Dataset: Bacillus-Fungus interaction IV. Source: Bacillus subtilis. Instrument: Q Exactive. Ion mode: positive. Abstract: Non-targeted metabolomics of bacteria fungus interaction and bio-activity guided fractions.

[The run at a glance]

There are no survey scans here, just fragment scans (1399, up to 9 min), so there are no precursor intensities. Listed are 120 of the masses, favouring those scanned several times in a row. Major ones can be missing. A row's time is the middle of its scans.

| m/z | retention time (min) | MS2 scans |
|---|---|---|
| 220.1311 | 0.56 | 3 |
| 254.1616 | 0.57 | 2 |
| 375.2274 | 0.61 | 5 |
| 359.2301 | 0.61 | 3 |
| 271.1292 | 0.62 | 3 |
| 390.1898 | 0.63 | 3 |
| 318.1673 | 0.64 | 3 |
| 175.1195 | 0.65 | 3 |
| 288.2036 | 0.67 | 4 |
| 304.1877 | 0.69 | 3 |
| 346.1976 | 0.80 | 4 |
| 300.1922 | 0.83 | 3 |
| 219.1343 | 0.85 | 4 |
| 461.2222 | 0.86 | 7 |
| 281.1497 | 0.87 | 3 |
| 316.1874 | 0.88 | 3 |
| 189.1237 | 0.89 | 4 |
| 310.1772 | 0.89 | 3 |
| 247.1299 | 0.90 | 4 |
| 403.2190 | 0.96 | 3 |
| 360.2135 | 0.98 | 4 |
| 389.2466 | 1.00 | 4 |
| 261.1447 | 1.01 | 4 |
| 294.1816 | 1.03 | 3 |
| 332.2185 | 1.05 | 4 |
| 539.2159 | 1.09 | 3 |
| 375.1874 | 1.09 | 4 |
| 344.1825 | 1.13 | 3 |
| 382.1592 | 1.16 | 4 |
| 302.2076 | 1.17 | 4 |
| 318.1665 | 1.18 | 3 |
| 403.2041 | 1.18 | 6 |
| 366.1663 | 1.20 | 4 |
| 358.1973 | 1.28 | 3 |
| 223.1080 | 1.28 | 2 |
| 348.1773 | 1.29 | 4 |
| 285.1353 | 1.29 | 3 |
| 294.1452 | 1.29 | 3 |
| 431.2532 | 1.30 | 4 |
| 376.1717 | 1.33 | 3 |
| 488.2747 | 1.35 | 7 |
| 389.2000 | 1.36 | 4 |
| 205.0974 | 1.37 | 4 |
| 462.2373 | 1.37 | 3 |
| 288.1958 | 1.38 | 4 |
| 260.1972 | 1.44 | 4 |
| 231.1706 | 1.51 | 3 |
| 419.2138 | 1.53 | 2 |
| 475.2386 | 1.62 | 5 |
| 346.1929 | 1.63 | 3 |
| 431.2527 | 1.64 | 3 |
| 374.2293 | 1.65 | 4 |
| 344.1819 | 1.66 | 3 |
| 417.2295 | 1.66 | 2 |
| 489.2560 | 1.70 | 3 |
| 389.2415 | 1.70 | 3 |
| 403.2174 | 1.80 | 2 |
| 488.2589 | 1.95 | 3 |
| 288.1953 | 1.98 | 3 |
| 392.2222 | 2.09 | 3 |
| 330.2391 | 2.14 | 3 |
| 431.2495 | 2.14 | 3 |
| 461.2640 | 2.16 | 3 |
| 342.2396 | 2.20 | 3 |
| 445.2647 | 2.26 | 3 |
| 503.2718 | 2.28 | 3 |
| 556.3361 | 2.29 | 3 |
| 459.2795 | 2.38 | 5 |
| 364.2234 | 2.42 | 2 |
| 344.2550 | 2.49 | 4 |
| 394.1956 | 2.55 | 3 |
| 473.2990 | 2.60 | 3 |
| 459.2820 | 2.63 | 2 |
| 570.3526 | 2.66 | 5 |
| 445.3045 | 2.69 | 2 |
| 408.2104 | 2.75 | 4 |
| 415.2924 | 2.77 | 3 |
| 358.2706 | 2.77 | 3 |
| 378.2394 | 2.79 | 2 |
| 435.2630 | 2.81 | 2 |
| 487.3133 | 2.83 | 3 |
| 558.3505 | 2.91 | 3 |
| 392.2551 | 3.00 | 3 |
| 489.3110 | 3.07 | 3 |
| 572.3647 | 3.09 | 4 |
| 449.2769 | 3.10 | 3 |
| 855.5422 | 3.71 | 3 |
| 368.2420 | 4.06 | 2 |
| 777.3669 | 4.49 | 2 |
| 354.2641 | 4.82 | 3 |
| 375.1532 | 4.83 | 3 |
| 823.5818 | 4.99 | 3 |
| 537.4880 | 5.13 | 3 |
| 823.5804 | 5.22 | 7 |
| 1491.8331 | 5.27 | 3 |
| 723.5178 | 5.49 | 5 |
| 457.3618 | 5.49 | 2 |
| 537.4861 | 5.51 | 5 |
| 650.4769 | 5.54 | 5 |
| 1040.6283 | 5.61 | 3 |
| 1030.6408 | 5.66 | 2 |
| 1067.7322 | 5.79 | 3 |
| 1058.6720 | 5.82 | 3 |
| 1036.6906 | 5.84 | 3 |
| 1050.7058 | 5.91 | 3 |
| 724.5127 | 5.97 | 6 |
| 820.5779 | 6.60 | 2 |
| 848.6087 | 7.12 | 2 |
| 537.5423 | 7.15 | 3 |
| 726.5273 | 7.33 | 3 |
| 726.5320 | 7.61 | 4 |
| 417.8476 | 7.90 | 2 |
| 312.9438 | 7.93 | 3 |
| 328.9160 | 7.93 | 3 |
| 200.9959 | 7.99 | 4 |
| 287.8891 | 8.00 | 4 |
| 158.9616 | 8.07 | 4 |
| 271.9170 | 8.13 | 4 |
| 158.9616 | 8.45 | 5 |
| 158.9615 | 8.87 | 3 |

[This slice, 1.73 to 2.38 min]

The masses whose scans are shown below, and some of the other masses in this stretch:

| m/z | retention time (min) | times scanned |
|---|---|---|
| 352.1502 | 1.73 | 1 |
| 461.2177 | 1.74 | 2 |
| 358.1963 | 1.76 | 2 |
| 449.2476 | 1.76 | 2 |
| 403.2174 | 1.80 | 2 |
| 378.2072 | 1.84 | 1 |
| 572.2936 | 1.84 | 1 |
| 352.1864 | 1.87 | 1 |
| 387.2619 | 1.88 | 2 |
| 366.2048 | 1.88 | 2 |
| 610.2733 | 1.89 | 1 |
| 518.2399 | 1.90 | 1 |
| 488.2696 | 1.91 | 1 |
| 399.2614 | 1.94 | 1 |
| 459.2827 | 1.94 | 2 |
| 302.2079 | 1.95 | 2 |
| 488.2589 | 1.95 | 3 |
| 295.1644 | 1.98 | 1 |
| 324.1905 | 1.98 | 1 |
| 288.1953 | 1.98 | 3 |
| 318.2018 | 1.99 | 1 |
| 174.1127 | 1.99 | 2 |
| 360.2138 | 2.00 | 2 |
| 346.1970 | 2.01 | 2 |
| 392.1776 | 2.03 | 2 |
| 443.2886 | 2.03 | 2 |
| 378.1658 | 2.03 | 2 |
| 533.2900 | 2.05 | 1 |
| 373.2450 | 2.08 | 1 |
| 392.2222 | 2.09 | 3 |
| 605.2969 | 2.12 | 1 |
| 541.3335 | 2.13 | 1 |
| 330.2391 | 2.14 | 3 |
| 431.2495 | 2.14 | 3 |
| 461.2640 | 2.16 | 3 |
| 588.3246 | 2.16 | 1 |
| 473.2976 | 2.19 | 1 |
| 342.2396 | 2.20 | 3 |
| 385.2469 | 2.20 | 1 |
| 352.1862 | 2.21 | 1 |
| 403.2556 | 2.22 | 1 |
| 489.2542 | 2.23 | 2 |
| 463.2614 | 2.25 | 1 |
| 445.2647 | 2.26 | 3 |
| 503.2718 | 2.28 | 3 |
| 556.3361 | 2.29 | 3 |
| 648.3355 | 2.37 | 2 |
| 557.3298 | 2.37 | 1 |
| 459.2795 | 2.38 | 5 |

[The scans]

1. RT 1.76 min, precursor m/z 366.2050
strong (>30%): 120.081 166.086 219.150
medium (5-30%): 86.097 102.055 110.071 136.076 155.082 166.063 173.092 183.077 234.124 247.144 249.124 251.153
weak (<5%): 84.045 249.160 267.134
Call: Fragments with one fitting formula: 173.092 C7H13N2O3+, 155.082 C7H11N2O2+, 136.076 C8H10NO+, 120.081 C8H10N+, 110.071 C5H8N3+, 102.055 C4H8NO2+, 86.097 C5H12N+. No formula scored well. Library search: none.

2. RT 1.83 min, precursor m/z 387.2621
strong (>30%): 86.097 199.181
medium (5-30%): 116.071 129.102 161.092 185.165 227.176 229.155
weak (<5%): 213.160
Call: Ion C18H35N4O5+, likely [M+H]+ of C18H34N4O5; structure open. Likely class: Polypeptides.
Peaks:
m/z 229.155 C11H21N2O3+ (loss of C7H14N2O2)
m/z 227.176 C12H23N2O2+ (loss of C6H12N2O3)
m/z 213.160 C11H21N2O2+ (loss of C7H14N2O3)
m/z 199.181 C11H23N2O+ (loss of C7H12N2O4)
m/z 185.165 C10H21N2O+
m/z 161.092 C6H13N2O3+
m/z 129.102 C6H13N2O+
m/z 116.071 C5H10NO2+
m/z 86.097 C5H12N+

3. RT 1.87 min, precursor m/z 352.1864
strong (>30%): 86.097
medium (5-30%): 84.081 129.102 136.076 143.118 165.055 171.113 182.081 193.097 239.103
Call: Ion C17H26N3O5+, likely [M+H]+ of C17H25N3O5; structure open. Likely class: Polypeptides.
Possible structures for C17H25N3O5 [M+H]+ (probability):
Leu-Gly-Tyr, CC(C)CC(N)C(=O)NCC(=O)NC(Cc1ccc(O)cc1)C(=O)O (51%)
Ile-Gly-Tyr, CCC(C)C(N)C(=O)NCC(=O)NC(Cc1ccc(O)cc1)C(=O)O (7%)
Gly-Leu-Tyr, CC(C)CC(NC(=O)CN)C(=O)NC(Cc1ccc(O)cc1)C(=O)O (4%)
not listed (38%)
Peaks:
m/z 239.103 C11H15N2O4+ (loss of C6H11NO)
m/z 193.097 C10H13N2O2+ (loss of C7H13NO3)
m/z 182.081 C9H12NO3+ (loss of C8H14N2O2)
m/z 171.113 C8H15N2O2+ (loss of C9H11NO3)
m/z 165.055 C9H9O3+ (loss of C8H17N3O2)
m/z 143.118 C7H15N2O+
m/z 136.076 C8H10NO+
m/z 129.102 C6H13N2O+
m/z 86.097 C5H12N+
m/z 84.081 C5H10N+

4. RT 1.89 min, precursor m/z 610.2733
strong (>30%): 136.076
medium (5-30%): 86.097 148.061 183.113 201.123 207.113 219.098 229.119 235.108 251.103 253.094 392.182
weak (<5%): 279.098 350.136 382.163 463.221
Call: Ion C27H40N5O11+, likely [M+H]+ of C27H39N5O11; structure open. Likely class: Polypeptides.
Possible structures for C27H39N5O11 [M+H]+ (probability):
CC(C)CC(N)C(=O)NC(CC(=O)O)C(=O)NC(Cc1ccc(O)cc1)C(=O)NC(C)C(=O)NC(CCC(=O)O)C(=O)O (in silico) (9%)
CCC(C)C(N)C(=O)NC(CC(=O)O)C(=O)NC(Cc1ccc(O)cc1)C(=O)NC(C)C(=O)NC(CCC(=O)O)C(=O)O (in silico) (5%)
not listed (86%)
Peaks:
m/z 392.182 C19H26N3O6+
m/z 350.136 C16H20N3O6+
m/z 279.098 C13H15N2O5+
m/z 253.094 C10H13N4O4+
m/z 251.103 C12H15N2O4+
m/z 235.108 C12H15N2O3+
m/z 229.119 C10H17N2O4+
m/z 219.098 C8H15N2O5+
m/z 207.113 C11H15N2O2+
m/z 201.123 C9H17N2O3+
m/z 183.113 C9H15N2O2+
m/z 148.061 C5H10NO4+
m/z 136.076 C8H10NO+
m/z 86.097 C5H12N+

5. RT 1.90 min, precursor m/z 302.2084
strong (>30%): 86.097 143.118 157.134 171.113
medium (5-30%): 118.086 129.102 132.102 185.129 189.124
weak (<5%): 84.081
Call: Ion C14H28N3O4+, likely [M+H]+ of C14H27N3O4; structure open.
Possible structures for C14H27N3O4 [M+H]+ (probability):
Ala-Val-Leu, CC(C)CC(NC(=O)C(NC(=O)C(C)N)C(C)C)C(=O)O (9%)
Ala-Val-Ile, CCC(C)C(NC(=O)C(NC(=O)C(C)N)C(C)C)C(=O)O (6%)
not listed (85%)
Peaks:
m/z 189.124 C8H17N2O3+ (loss of C6H11NO)
m/z 185.129 C9H17N2O2+ (loss of C5H11NO2)
m/z 171.113 C8H15N2O2+ (loss of C6H13NO2)
m/z 157.134 C8H17N2O+ (loss of C6H11NO3)
m/z 143.118 C7H15N2O+ (loss of C7H13NO3)
m/z 132.102 C6H14NO2+ (loss of C8H14N2O2)
m/z 129.102 C6H13N2O+ (loss of C8H15NO3)
m/z 118.086 C5H12NO2+ (loss of C9H16N2O2)
m/z 86.097 C5H12N+
m/z 84.081 C5H10N+

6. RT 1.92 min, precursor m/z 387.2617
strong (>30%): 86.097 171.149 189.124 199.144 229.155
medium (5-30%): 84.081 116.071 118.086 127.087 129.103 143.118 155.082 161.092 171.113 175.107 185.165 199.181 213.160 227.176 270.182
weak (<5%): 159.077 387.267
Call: Ion C18H35N4O5+, likely [M+H]+ of C18H34N4O5; structure open. Likely class: Polypeptides.
Peaks:
m/z 270.182 C13H24N3O3+ (loss of C5H11NO2)
m/z 229.155 C11H21N2O3+ (loss of C7H14N2O2)
m/z 227.176 C12H23N2O2+ (loss of C6H12N2O3)
m/z 213.160 C11H21N2O2+ (loss of C7H14N2O3)
m/z 199.181 C11H23N2O+ (loss of C7H12N2O4)
m/z 199.144 C10H19N2O2+ (loss of C8H16N2O3)
m/z 189.124 C8H17N2O3+ (loss of C10H18N2O2)
m/z 185.165 C10H21N2O+
m/z 175.107 C7H15N2O3+
m/z 171.149 C9H19N2O+
m/z 171.113 C8H15N2O2+
m/z 161.092 C6H13N2O3+
m/z 159.077 C6H11N2O3+
m/z 155.082 C7H11N2O2+
m/z 143.118 C7H15N2O+
m/z 129.103 C6H13N2O+
m/z 127.087 C6H11N2O+
m/z 118.086 C5H12NO2+
m/z 116.071 C5H10NO2+
m/z 86.097 C5H12N+
m/z 84.081 C5H10N+

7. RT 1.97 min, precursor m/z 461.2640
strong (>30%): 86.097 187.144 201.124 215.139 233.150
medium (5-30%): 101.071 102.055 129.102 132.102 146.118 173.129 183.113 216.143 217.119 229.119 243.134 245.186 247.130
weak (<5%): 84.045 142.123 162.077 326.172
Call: Ion C20H37N4O8+, likely [M+H]+ of C20H36N4O8; structure open. Likely class: Polypeptides.
Peaks:
m/z 326.172 C15H24N3O5+ (loss of C5H13NO3)
m/z 245.186 C12H25N2O3+
m/z 243.134 C11H19N2O4+
m/z 233.150 C10H21N2O4+
m/z 229.119 C10H17N2O4+
m/z 217.119 C9H17N2O4+
m/z 215.139 C10H19N2O3+
m/z 201.124 C9H17N2O3+
m/z 187.144 C9H19N2O2+
m/z 183.113 C9H15N2O2+
m/z 173.129 C8H17N2O2+
m/z 162.077 C6H12NO4+
m/z 146.118 C7H16NO2+
m/z 142.123 C8H16NO+
m/z 132.102 C6H14NO2+
m/z 129.102 C6H13N2O+
m/z 102.055 C4H8NO2+
m/z 101.071 C4H9N2O+
m/z 86.097 C5H12N+
m/z 84.045 C4H6NO+

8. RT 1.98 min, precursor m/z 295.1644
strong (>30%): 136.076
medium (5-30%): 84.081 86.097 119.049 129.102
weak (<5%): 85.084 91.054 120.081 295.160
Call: H-Tyr-Ile-OH, CCC(C)C(NC(=O)C(N)Cc1ccc(O)cc1)C(=O)O or a close isomer (C15H22N2O4, [M+H]+). Likely class: Carboxylic acids and derivatives.
Possible structures for C15H22N2O4 [M+H]+ (probability):
H-Tyr-Ile-OH, CCC(C)C(NC(=O)C(N)Cc1ccc(O)cc1)C(=O)O (16%)
H-Tyr-Leu-OH, CC(C)CC(NC(=O)C(N)Cc1ccc(O)cc1)C(=O)O (9%)
not listed (75%)
Peaks:
m/z 136.076 C8H10NO+ (loss of C7H13NO3)
m/z 129.102 C6H13N2O+ (loss of C9H10O3)
m/z 120.081 C8H10N+ (loss of C7H13NO4)
m/z 119.049 C8H7O+ (loss of C7H16N2O3)
m/z 91.054 C7H7+
m/z 86.097 C5H12N+
m/z 84.081 C5H10N+

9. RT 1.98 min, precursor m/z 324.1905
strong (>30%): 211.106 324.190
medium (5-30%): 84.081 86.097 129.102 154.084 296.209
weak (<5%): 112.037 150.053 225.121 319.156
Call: Elutes with scan 5, and together they fit one molecule, C14H27N3O4, as [M+H]+ there and [M+Na]+ here. That would make the ion C14H27N3NaO4+.
Peaks:
m/z 324.190 C14H27N3NaO4+ precursor
m/z 225.121 C9H18N2NaO3+ (loss of C5H9NO)
m/z 211.106 C8H16N2NaO3+ (loss of C6H11NO)
m/z 154.084 C6H13NNaO2+ (loss of C8H14N2O2)
m/z 150.053 C6H9NNaO2+ (loss of C8H18N2O2)
m/z 129.102 C6H13N2O+ (loss of C8H14NNaO3)
m/z 112.037 C3H7NNaO2+
m/z 86.097 C5H12N+
m/z 84.081 C5H10N+

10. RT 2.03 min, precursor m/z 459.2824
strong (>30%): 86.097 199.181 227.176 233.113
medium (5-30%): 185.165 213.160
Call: Ion C21H39N4O7+, likely [M+H]+ of C21H38N4O7; structure open.
Peaks:
m/z 233.113 C9H17N2O5+
m/z 227.176 C12H23N2O2+
m/z 213.160 C11H21N2O2+
m/z 199.181 C11H23N2O+
m/z 185.165 C10H21N2O+
m/z 86.097 C5H12N+

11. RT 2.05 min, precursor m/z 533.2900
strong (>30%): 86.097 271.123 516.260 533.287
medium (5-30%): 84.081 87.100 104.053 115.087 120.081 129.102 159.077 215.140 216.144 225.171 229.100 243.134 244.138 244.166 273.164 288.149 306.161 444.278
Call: Ion C21H41N8O6S+, likely [M+H]+ of C21H40N8O6S; structure open. Likely class: Polypeptides.
Peaks:
m/z 533.287 C21H41N8O6S+ precursor
m/z 516.260 C21H38N7O6S+ (loss of NH3)
m/z 444.278 C19H38N7O3S+ (loss of C2H3NO3)
m/z 244.166 C11H22N3O3+
m/z 225.171 C11H21N4O+
m/z 215.140 C10H19N2O3+
m/z 159.077 C6H11N2O3+
m/z 129.102 C6H13N2O+
m/z 120.081 C8H10N+
m/z 115.087 C5H11N2O+
m/z 104.053 C4H10NS+
m/z 86.097 C5H12N+
m/z 84.081 C5H10N+

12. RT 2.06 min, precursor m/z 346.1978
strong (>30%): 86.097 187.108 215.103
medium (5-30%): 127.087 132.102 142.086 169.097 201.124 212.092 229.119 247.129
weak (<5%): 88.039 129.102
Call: Ion C15H28N3O6+, likely [M+H]+ of C15H27N3O6; structure open. Likely class: Polypeptides.
Possible structures for C15H27N3O6 [M+H]+ (probability):
Val-Asp-Ile, CCC(C)C(NC(=O)C(CC(=O)O)NC(=O)C(N)C(C)C)C(=O)O (6%)
Asp-Val-Ile, CCC(C)C(NC(=O)C(NC(=O)C(N)CC(=O)O)C(C)C)C(=O)O (4%)
Leu-Asp-Val, CC(C)CC(N)C(=O)NC(CC(=O)O)C(=O)NC(C(=O)O)C(C)C (4%)
Val-Asp-Leu, CC(C)CC(NC(=O)C(CC(=O)O)NC(=O)C(N)C(C)C)C(=O)O (3%)
Asp-Val-Leu, CC(C)CC(NC(=O)C(NC(=O)C(N)CC(=O)O)C(C)C)C(=O)O (3%)
not listed (80%)
Peaks:
m/z 247.129 C10H19N2O5+ (loss of C5H9NO)
m/z 229.119 C10H17N2O4+ (loss of C5H11NO2)
m/z 215.103 C9H15N2O4+ (loss of C6H13NO2)
m/z 212.092 C10H14NO4+ (loss of C5H14N2O2)
m/z 201.124 C9H17N2O3+ (loss of C6H11NO3)
m/z 187.108 C8H15N2O3+ (loss of C7H13NO3)
m/z 169.097 C8H13N2O2+ (loss of C7H15NO4)
m/z 142.086 C7H12NO2+
m/z 132.102 C6H14NO2+
m/z 129.102 C6H13N2O+
m/z 127.087 C6H11N2O+
m/z 88.039 C3H6NO2+
m/z 86.097 C5H12N+

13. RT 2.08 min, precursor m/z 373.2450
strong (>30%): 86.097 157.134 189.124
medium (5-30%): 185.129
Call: Ion C17H33N4O5+, likely [M+H]+ of C17H32N4O5; structure open. Likely class: Polypeptides.
Peaks:
m/z 189.124 C8H17N2O3+ (loss of C9H16N2O2)
m/z 185.129 C9H17N2O2+ (loss of C8H16N2O3)
m/z 157.134 C8H17N2O+
m/z 86.097 C5H12N+

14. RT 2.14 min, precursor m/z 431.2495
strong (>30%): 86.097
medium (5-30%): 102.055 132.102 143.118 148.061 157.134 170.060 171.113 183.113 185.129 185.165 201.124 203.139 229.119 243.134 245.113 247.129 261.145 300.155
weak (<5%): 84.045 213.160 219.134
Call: Ion C19H35N4O7+, likely [M+H]+ of C19H34N4O7; structure open.
Peaks:
m/z 300.155 C13H22N3O5+ (loss of C6H13NO2)
m/z 261.145 C11H21N2O5+ (loss of C8H14N2O2)
m/z 247.129 C10H19N2O5+ (loss of C9H16N2O2)
m/z 245.113 C10H17N2O5+ (loss of C9H18N2O2)
m/z 243.134 C11H19N2O4+ (loss of C8H16N2O3)
m/z 229.119 C10H17N2O4+
m/z 219.134 C9H19N2O4+
m/z 213.160 C11H21N2O2+
m/z 203.139 C9H19N2O3+
m/z 201.124 C9H17N2O3+
m/z 185.165 C10H21N2O+
m/z 185.129 C9H17N2O2+
m/z 183.113 C9H15N2O2+
m/z 171.113 C8H15N2O2+
m/z 170.060 C11H8NO+
m/z 157.134 C8H17N2O+
m/z 148.061 C5H10NO4+
m/z 143.118 C7H15N2O+
m/z 132.102 C6H14NO2+
m/z 102.055 C4H8NO2+
m/z 86.097 C5H12N+
m/z 84.045 C4H6NO+

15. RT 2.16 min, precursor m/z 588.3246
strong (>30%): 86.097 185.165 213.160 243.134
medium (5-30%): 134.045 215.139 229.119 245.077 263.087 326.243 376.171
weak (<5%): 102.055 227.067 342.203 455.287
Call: Ion C26H46N5O10+, likely [M+H]+ of C26H45N5O10; structure open. Likely class: Polypeptides.
Peaks:
m/z 376.171 C15H26N3O8+
m/z 342.203 C16H28N3O5+
m/z 326.243 C17H32N3O3+
m/z 263.087 C9H15N2O7+
m/z 245.077 C9H13N2O6+
m/z 243.134 C11H19N2O4+
m/z 229.119 C10H17N2O4+
m/z 227.067 C9H11N2O5+
m/z 215.139 C10H19N2O3+
m/z 213.160 C11H21N2O2+
m/z 185.165 C10H21N2O+
m/z 134.045 C4H8NO4+
m/z 102.055 C4H8NO2+
m/z 86.097 C5H12N+

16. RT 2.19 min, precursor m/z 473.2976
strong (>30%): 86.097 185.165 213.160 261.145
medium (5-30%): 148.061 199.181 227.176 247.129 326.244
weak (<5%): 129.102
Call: Ion C22H41N4O7+, likely [M+H]+ of C22H40N4O7; structure open.
Peaks:
m/z 326.244 C17H32N3O3+ (loss of C5H9NO4)
m/z 261.145 C11H21N2O5+
m/z 247.129 C10H19N2O5+
m/z 227.176 C12H23N2O2+
m/z 213.160 C11H21N2O2+
m/z 199.181 C11H23N2O+
m/z 185.165 C10H21N2O+
m/z 148.061 C5H10NO4+
m/z 129.102 C6H13N2O+
m/z 86.097 C5H12N+

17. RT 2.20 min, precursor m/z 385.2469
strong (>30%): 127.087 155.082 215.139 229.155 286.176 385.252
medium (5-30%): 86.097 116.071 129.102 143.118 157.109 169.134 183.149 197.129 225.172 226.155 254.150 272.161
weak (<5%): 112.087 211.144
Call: Ion C18H33N4O5+, likely [M+H]+ of C18H32N4O5; structure open. Likely class: Polypeptides.
Possible structures for C18H32N4O5 [M+H]+ (probability):
CC(C)CC(N)C(=O)NCC(=O)N1CCCC1C(=O)NC(C(=O)O)C(C)C (in silico) (9%)
CCC(C)C(N)C(=O)NCC(=O)N1CCCC1C(=O)NC(C(=O)O)C(C)C (in silico) (6%)
not listed (85%)
Peaks:
m/z 286.176 C13H24N3O4+ (loss of C5H9NO)
m/z 272.161 C12H22N3O4+ (loss of C6H11NO)
m/z 254.150 C12H20N3O3+ (loss of C6H13NO2)
m/z 229.155 C11H21N2O3+ (loss of C7H12N2O2)
m/z 226.155 C11H20N3O2+ (loss of C7H13NO3)
m/z 215.139 C10H19N2O3+ (loss of C8H14N2O2)
m/z 211.144 C11H19N2O2+ (loss of C7H14N2O3)
m/z 197.129 C10H17N2O2+ (loss of C8H16N2O3)
m/z 183.149 C10H19N2O+
m/z 169.134 C9H17N2O+
m/z 157.109 C6H13N4O+
m/z 155.082 C7H11N2O2+
m/z 143.118 C7H15N2O+
m/z 129.102 C6H13N2O+
m/z 127.087 C6H11N2O+
m/z 116.071 C5H10NO2+
m/z 112.087 C5H10N3+
m/z 86.097 C5H12N+

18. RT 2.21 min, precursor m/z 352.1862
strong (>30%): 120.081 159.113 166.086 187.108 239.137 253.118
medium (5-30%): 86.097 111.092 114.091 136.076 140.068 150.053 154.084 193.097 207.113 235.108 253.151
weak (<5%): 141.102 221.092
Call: [M+H]+ of C17H25N3O5; a weak lead is Val-Ser-Phe, CC(C)C(N)C(=O)NC(CO)C(=O)NC(Cc1ccccc1)C(=O)O or something close to it. Likely class: Polypeptides.
Peaks:
m/z 253.118 C12H17N2O4+ (loss of C5H9NO)
m/z 235.108 C12H15N2O3+ (loss of C5H11NO2)
m/z 221.092 C11H13N2O3+ (loss of C6H13NO2)
m/z 207.113 C11H15N2O2+ (loss of C6H11NO3)
m/z 193.097 C10H13N2O2+ (loss of C7H13NO3)
m/z 187.108 C8H15N2O3+ (loss of C9H11NO2)
m/z 166.086 C9H12NO2+ (loss of C8H14N2O3)
m/z 159.113 C7H15N2O2+ (loss of C10H11NO3)
m/z 141.102 C7H13N2O+
m/z 136.076 C8H10NO+
m/z 120.081 C8H10N+
m/z 114.091 C6H12NO+
m/z 111.092 C6H11N2+
m/z 86.097 C5H12N+

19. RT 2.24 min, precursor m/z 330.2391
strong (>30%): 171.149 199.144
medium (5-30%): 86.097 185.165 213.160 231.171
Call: Ion C16H32N3O4+, likely [M+H]+ of C16H31N3O4; structure open.
Possible structures for C16H31N3O4 [M+H]+ (probability):
Val-Val-Ile, CCC(C)C(NC(=O)C(NC(=O)C(N)C(C)C)C(C)C)C(=O)O (25%)
Val-Val-Leu, CC(C)CC(NC(=O)C(NC(=O)C(N)C(C)C)C(C)C)C(=O)O (16%)
not listed (59%)
Peaks:
m/z 231.171 C11H23N2O3+ (loss of C5H9NO)
m/z 213.160 C11H21N2O2+ (loss of C5H11NO2)
m/z 199.144 C10H19N2O2+ (loss of C6H13NO2)
m/z 185.165 C10H21N2O+ (loss of C6H11NO3)
m/z 171.149 C9H19N2O+ (loss of C7H13NO3)
m/z 86.097 C5H12N+

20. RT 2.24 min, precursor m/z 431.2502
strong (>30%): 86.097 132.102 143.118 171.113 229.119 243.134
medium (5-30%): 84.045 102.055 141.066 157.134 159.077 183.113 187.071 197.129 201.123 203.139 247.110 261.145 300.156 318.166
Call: Ion C19H35N4O7+, likely [M+H]+ of C19H34N4O7; structure open.
Peaks:
m/z 318.166 C13H24N3O6+ (loss of C6H11NO)
m/z 300.156 C13H22N3O5+ (loss of C6H13NO2)
m/z 261.145 C11H21N2O5+ (loss of C8H14N2O2)
m/z 243.134 C11H19N2O4+ (loss of C8H16N2O3)
m/z 229.119 C10H17N2O4+
m/z 203.139 C9H19N2O3+
m/z 201.123 C9H17N2O3+
m/z 197.129 C10H17N2O2+
m/z 187.071 C7H11N2O4+
m/z 183.113 C9H15N2O2+
m/z 171.113 C8H15N2O2+
m/z 159.077 C6H11N2O3+
m/z 157.134 C8H17N2O+
m/z 143.118 C7H15N2O+
m/z 141.066 C6H9N2O2+
m/z 132.102 C6H14NO2+
m/z 102.055 C4H8NO2+
m/z 86.097 C5H12N+
m/z 84.045 C4H6NO+

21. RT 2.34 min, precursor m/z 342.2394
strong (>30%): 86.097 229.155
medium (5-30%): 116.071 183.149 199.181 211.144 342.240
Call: [M+H]+ of C17H31N3O4. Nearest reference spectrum diprotin A, CCC(C)C(N)C(=O)N1CCCC1C(=O)NC(C(=O)O)C(C)CC; the fit is partial, so an isomer is as likely. Belongs to Carboxylic acids and derivatives.
Peaks:
m/z 342.240 C17H32N3O4+ precursor
m/z 229.155 C11H21N2O3+ (loss of C6H11NO)
m/z 211.144 C11H19N2O2+ (loss of C6H13NO2)
m/z 183.149 C10H19N2O+ (loss of C7H13NO3)
m/z 86.097 C5H12N+

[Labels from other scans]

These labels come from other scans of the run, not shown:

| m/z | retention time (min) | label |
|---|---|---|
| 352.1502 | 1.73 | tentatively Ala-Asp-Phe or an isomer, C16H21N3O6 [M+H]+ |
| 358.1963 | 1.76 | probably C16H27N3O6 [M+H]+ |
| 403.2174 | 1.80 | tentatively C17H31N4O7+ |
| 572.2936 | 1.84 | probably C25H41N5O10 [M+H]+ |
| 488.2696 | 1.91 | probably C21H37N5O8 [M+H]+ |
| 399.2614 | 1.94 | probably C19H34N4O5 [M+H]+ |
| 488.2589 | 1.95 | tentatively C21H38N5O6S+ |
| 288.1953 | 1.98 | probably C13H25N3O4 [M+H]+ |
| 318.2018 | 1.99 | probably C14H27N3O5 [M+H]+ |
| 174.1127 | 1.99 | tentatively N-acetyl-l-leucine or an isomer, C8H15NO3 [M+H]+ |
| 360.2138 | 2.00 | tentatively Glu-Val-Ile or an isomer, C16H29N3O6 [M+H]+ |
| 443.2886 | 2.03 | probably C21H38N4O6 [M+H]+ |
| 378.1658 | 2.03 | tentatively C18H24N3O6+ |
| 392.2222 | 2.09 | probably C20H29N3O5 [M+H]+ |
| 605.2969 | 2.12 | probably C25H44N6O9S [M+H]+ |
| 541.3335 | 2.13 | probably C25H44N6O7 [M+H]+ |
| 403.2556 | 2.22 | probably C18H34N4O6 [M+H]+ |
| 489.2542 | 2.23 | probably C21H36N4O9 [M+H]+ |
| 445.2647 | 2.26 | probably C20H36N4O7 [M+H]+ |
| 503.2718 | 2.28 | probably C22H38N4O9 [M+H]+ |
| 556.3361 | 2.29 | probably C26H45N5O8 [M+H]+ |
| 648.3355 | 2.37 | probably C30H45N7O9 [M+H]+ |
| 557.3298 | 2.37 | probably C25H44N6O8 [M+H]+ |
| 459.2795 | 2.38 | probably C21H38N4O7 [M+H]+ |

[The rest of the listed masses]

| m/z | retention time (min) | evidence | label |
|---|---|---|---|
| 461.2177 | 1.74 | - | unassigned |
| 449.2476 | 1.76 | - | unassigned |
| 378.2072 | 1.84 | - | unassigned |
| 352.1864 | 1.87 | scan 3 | probably C17H25N3O5 [M+H]+ |
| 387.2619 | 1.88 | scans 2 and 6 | probably C18H34N4O5 [M+H]+ |
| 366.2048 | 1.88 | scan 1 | unassigned |
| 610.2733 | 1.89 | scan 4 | probably C27H39N5O11 [M+H]+ |
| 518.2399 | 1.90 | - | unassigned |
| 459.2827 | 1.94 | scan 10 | probably C21H38N4O7 [M+H]+ |
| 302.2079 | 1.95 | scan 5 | probably C14H27N3O4 [M+H]+ |
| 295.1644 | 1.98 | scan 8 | H-Tyr-Ile-OH or an isomer, C15H22N2O4 [M+H]+ |
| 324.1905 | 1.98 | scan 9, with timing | probably [M+Na]+ of the molecule that gives 302.2079 (C14H27N3O4) |
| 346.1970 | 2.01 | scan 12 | probably C15H27N3O6 [M+H]+ |
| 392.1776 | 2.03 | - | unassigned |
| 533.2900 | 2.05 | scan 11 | probably C21H40N8O6S [M+H]+ |
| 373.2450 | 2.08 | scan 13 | probably C17H32N4O5 [M+H]+ |
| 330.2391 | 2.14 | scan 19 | probably C16H31N3O4 [M+H]+ |
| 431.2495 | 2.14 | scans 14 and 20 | probably C19H34N4O7 [M+H]+ |
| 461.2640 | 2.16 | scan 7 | probably C20H36N4O8 [M+H]+ |
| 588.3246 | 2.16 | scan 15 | probably C26H45N5O10 [M+H]+ |
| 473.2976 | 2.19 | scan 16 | probably C22H40N4O7 [M+H]+ |
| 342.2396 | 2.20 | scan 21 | tentatively diprotin A or an isomer, C17H31N3O4 [M+H]+ |
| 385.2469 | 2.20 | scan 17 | probably C18H32N4O5 [M+H]+ |
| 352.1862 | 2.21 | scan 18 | tentatively Val-Ser-Phe or an isomer, C17H25N3O5 [M+H]+ |
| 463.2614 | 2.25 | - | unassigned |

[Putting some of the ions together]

- At 1.95 min, 2 masses probably come from one molecule, C14H27N3O4: 302.2079 [M+H]+ and 324.1905 [M+Na]+.